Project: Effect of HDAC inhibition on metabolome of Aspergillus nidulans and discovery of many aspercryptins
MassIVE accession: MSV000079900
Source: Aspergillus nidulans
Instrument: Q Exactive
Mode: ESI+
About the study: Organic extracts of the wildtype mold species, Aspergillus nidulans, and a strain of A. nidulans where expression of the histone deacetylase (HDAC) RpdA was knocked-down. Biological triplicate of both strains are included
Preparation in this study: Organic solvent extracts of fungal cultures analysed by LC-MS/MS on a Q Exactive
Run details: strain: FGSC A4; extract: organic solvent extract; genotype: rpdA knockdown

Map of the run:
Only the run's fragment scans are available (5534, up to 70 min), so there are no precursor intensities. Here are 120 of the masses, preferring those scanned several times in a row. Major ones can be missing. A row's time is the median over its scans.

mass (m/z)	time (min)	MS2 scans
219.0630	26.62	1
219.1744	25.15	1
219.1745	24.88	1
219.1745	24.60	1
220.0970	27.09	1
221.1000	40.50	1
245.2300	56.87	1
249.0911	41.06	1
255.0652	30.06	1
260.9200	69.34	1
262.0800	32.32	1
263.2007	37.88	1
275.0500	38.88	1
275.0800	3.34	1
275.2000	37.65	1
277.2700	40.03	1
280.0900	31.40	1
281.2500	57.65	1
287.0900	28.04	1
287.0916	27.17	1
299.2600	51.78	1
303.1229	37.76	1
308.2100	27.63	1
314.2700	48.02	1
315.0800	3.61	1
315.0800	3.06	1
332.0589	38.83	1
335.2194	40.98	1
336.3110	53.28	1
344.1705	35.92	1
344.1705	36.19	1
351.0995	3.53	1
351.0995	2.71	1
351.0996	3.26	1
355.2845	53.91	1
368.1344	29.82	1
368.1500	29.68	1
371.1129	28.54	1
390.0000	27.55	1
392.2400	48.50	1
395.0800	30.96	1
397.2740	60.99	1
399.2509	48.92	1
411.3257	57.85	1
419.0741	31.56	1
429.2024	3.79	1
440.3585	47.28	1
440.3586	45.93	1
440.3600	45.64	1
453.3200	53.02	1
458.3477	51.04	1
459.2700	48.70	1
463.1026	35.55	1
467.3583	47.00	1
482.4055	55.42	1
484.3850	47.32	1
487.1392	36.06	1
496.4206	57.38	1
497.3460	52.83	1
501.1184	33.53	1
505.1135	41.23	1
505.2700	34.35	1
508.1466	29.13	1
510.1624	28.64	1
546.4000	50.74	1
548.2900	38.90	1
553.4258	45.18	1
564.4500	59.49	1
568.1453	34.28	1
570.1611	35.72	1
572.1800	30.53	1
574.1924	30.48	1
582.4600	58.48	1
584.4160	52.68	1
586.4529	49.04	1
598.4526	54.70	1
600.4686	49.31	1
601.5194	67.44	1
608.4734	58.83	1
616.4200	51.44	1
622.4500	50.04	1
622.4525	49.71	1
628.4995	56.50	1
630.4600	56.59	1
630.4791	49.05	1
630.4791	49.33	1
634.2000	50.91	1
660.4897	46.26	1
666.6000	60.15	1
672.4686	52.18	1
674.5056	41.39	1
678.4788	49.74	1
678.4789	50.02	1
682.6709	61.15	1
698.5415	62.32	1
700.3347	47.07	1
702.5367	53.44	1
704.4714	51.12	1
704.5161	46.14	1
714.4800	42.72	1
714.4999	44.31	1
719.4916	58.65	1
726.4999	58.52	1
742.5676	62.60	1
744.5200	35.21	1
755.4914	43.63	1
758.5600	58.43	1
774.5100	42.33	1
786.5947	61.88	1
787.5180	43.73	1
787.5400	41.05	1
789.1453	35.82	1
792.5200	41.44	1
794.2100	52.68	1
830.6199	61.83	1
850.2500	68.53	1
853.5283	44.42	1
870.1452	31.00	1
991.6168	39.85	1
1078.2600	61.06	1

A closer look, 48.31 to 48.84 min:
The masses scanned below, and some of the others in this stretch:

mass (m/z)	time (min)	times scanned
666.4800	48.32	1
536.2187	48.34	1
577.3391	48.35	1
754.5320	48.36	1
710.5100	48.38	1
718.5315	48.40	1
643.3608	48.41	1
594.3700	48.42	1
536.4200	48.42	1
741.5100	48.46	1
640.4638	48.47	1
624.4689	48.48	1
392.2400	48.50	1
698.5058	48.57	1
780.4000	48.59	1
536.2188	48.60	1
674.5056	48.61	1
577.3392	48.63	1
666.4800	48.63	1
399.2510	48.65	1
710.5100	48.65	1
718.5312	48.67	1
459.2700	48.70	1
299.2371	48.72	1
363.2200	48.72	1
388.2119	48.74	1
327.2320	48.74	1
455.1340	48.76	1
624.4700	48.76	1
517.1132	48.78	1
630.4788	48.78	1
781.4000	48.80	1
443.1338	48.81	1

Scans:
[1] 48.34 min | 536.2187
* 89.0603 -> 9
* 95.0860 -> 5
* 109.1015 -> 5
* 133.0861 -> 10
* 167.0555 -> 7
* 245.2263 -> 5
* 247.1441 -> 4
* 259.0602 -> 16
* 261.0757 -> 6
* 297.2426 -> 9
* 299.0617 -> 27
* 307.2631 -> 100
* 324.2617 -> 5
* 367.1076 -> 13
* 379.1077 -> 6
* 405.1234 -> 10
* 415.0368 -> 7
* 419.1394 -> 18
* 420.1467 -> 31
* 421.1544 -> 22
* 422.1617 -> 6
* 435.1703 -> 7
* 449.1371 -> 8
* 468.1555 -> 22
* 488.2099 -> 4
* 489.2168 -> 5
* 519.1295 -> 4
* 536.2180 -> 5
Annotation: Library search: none. No confident formula. Small ions: 109.1015 C8H13+, 89.0603 C4H9O2+.

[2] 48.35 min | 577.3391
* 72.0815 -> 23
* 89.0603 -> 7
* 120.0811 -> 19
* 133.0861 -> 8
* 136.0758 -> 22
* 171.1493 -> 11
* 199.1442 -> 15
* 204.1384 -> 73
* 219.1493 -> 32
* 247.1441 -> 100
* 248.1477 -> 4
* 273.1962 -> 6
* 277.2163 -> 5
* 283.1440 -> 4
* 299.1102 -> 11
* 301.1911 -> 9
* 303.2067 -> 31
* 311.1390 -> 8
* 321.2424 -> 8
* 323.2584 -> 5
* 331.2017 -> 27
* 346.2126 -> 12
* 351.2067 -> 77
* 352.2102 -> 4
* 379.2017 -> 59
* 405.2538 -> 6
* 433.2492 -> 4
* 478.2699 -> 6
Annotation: Ion C33H45N4O5+, likely [M+H]+ of C33H44N4O5; structure open. Class: Carboxylic acids and derivatives.
Ranked candidates for C33H44N4O5 [M+H]+:
CC(C)=CCOc1ccc(CC2NC(=O)C(C(C)C)NC(=O)C(C(C)C)NC(=O)C(Cc3ccccc3)NC2=O)cc1 (in silico), p=0.10
CC(C)=CCOc1ccc(CC2NC(=O)C(Cc3ccccc3)NC(=O)C(C(C)C)NC(=O)C(C(C)C)NC2=O)cc1 (in silico), p=0.04
other, p=0.86

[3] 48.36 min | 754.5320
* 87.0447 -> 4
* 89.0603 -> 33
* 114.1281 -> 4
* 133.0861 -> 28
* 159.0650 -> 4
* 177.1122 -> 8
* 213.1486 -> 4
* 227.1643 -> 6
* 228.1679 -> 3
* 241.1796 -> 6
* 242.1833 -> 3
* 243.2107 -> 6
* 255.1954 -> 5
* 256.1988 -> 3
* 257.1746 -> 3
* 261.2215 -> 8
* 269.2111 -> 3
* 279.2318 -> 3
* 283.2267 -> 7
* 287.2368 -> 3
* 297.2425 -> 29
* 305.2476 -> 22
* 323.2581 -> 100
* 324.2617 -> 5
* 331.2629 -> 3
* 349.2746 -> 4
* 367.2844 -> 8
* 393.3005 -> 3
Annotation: Ion C38H76NO13+, likely [M+NH4]+ of C38H72O13; structure open.

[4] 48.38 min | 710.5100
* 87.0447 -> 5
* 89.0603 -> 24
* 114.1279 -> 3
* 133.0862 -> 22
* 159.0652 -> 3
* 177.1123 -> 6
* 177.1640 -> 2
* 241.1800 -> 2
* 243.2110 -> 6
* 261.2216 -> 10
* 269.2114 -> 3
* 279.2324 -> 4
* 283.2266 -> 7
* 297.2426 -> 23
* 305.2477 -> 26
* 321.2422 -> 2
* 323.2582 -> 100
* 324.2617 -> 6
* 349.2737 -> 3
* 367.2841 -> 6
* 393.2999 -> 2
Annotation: Ion C36H72NO12+, likely [M+NH4]+ of C36H68O12; structure open.

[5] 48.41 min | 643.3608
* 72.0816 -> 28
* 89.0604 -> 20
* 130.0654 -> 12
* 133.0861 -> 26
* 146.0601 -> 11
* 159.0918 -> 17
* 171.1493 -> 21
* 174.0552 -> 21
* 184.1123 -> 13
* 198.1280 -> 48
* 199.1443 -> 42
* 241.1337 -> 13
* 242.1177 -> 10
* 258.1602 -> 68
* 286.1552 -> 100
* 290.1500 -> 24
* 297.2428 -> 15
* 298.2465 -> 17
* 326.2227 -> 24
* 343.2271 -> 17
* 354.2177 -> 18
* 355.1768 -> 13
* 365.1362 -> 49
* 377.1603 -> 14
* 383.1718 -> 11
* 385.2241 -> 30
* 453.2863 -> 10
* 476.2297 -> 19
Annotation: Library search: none. No confident formula. Small ions: 159.0918 C10H11N2+, 133.0861 C6H13O3+, 130.0654 C9H8N+, 89.0604 C4H9O2+, 72.0816 C4H10N+.

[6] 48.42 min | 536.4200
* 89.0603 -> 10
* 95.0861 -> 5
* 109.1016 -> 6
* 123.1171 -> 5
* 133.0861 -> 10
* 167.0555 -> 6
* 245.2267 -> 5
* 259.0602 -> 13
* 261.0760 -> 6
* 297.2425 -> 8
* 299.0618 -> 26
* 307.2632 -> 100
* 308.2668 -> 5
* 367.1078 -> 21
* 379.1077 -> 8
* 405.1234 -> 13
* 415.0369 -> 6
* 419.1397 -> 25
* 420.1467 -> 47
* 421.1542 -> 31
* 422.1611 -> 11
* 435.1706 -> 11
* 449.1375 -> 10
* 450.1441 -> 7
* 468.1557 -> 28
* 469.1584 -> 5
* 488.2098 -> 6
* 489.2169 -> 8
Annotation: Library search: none. No confident formula. Small ions: 109.1016 C8H13+, 95.0861 C7H11+, 89.0603 C4H9O2+.

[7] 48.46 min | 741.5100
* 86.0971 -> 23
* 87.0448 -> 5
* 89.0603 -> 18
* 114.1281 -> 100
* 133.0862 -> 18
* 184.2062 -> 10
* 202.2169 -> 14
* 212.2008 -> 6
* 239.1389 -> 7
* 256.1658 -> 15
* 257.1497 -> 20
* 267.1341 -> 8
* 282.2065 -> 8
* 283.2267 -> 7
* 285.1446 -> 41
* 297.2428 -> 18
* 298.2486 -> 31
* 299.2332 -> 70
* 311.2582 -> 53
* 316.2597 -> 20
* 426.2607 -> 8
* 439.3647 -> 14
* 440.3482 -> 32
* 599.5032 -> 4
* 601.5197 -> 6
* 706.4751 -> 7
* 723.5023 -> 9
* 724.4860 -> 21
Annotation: Ion formula probably C37H69N6O9+.

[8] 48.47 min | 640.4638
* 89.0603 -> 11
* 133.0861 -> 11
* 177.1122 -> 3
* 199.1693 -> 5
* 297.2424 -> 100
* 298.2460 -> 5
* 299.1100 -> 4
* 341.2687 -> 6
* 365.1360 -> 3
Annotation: Ion C32H66NO11+, likely [M+NH4]+ of C32H62O11; structure open.

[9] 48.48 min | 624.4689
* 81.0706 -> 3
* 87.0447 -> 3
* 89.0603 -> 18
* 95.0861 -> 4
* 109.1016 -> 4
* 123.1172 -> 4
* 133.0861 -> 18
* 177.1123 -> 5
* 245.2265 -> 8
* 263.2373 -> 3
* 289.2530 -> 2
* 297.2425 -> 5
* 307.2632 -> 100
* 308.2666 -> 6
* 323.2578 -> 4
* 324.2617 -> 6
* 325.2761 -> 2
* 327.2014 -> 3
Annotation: Ion C32H66NO10+, likely [M+NH4]+ of C32H62O10; structure open. Class: Fatty Acyls.

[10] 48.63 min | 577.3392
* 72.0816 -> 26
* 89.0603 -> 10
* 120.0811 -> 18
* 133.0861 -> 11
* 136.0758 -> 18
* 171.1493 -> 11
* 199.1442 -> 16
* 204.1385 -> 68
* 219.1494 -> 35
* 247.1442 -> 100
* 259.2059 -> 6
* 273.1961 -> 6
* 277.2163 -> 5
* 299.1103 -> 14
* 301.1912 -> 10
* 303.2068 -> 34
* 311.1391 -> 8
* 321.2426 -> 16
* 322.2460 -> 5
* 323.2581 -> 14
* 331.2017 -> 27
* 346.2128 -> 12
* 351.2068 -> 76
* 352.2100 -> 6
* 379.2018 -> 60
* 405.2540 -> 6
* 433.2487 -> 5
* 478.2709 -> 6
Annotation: Ion C33H45N4O5+, likely [M+H]+ of C33H44N4O5; structure open. Class: Carboxylic acids and derivatives.
Ranked candidates for C33H44N4O5 [M+H]+:
CC(C)=CCOc1ccc(CC2NC(=O)C(C(C)C)NC(=O)C(C(C)C)NC(=O)C(Cc3ccccc3)NC2=O)cc1 (in silico), p=0.10
CC(C)=CCOc1ccc(CC2NC(=O)C(Cc3ccccc3)NC(=O)C(C(C)C)NC(=O)C(C(C)C)NC2=O)cc1 (in silico), p=0.04
other, p=0.86

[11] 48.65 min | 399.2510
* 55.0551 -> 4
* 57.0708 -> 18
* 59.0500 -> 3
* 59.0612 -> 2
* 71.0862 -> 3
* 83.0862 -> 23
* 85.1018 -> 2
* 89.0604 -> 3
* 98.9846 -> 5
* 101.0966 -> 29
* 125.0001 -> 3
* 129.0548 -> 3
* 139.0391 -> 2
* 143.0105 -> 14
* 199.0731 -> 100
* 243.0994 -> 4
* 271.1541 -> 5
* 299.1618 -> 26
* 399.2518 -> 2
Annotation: [M+H]+ of Tri(butoxyethyl)phosphate (C18H39O7P); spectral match. CCCCOCCOP(=O)(OCCOCCCC)OCCOCCCC. Belongs to Organic phosphoric acids and derivatives.

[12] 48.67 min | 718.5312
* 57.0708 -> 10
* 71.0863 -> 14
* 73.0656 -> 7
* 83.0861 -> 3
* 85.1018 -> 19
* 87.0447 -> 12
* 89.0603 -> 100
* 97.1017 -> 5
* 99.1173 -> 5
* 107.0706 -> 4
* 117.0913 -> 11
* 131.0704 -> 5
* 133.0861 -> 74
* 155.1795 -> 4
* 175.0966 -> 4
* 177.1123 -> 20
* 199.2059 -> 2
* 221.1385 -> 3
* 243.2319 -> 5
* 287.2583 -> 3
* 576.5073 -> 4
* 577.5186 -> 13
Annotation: Ion C35H76NO13+, likely [M+NH4]+ of C35H72O13; structure open. Class: Organooxygen compounds.
Ranked candidates for C35H72O13 [M+NH4]+:
CCCCCCCCCCCOCCOCCOCCOCCOCCOCCOCCOCCOCCOCCOCCOCCO, p=0.48
other, p=0.52

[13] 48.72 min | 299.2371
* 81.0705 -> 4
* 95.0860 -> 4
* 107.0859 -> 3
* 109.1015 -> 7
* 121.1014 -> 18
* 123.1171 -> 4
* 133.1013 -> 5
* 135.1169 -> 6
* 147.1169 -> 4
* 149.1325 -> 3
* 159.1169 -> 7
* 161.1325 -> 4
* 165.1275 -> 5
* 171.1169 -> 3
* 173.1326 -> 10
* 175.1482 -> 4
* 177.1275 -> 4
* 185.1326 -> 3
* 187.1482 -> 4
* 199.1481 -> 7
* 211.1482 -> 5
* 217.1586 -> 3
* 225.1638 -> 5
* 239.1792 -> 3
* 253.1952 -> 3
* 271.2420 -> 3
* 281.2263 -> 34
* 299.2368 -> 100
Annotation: The ion is C21H31O+.

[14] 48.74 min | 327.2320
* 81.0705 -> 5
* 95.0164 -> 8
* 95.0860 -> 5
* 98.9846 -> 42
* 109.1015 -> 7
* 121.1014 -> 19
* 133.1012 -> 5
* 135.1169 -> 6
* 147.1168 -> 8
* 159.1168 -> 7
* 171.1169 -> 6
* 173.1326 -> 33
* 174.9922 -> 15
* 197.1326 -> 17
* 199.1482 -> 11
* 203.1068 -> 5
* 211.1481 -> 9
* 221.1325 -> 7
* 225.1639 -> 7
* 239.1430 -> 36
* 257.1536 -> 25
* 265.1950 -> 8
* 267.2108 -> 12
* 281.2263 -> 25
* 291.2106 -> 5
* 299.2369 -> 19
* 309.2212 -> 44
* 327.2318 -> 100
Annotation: The ion is C22H31O2+.

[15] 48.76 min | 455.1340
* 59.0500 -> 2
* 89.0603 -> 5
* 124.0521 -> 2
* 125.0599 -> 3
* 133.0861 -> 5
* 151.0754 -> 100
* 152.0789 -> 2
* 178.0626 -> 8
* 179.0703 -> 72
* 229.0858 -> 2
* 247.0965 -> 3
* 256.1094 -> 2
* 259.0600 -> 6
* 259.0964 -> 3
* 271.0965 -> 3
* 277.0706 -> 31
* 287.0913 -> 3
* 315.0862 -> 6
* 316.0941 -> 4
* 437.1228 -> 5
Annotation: The ion is C24H23O9+.

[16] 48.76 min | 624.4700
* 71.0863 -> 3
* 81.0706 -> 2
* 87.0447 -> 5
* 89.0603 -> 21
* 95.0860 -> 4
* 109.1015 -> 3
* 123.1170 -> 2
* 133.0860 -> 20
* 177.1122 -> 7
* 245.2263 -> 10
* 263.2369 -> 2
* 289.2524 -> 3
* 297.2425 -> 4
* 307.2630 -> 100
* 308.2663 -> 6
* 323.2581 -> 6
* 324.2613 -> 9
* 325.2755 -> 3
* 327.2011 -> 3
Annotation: Ion C32H66NO10+, likely [M+NH4]+ of C32H62O10; structure open. Class: Fatty Acyls.

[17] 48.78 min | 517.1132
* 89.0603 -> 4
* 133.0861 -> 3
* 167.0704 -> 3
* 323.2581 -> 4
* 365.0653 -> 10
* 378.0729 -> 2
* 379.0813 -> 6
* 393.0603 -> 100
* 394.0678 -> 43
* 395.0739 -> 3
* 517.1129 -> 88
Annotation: Ion C28H21O10+, likely [M+H]+ of C28H20O10; structure open.

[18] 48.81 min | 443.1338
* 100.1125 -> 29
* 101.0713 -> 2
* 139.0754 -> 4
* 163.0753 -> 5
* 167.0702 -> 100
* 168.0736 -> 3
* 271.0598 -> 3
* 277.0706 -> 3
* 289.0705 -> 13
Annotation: The ion is C23H23O9+.

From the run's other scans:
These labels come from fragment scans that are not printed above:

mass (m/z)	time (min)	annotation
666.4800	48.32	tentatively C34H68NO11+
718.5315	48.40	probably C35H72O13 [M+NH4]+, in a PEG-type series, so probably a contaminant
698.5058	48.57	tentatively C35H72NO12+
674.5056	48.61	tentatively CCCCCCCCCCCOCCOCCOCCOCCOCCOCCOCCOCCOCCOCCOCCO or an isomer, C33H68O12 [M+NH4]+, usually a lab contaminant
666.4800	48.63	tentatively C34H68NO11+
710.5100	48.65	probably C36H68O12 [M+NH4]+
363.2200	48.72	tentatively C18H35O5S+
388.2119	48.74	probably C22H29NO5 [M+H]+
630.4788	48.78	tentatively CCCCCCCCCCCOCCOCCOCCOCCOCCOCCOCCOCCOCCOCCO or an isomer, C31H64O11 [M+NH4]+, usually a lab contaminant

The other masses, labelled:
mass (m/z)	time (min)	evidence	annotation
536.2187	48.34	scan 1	unknown
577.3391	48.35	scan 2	probably C33H44N4O5 [M+H]+
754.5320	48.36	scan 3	probably C38H72O13 [M+NH4]+
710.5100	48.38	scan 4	probably C36H68O12 [M+NH4]+
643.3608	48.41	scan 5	unknown
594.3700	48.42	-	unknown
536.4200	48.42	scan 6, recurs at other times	unknown (perhaps background, or a peak's tail)
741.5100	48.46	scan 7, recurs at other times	tentatively C37H69N6O9+ (perhaps background, or a peak's tail)
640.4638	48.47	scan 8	probably C32H62O11 [M+NH4]+
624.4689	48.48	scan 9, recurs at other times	probably C32H62O10 [M+NH4]+ (perhaps background, or a peak's tail)
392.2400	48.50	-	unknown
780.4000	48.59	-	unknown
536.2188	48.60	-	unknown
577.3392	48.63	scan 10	probably C33H44N4O5 [M+H]+
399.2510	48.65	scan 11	putatively Tri(butoxyethyl)phosphate, C18H39O7P [M+H]+, usually a lab contaminant
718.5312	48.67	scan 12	probably C35H72O13 [M+NH4]+, in a PEG-type series, so probably a contaminant
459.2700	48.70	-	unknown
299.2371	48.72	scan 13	C21H31O+
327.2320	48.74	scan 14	C22H31O2+
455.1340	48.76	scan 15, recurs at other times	C24H23O9+ (perhaps background, or a peak's tail)
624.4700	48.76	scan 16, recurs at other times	probably C32H62O10 [M+NH4]+ (perhaps background, or a peak's tail)
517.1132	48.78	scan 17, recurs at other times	probably C28H20O10 [M+H]+ (perhaps background, or a peak's tail)
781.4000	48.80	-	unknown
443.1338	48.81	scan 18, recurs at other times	C23H23O9+ (perhaps background, or a peak's tail)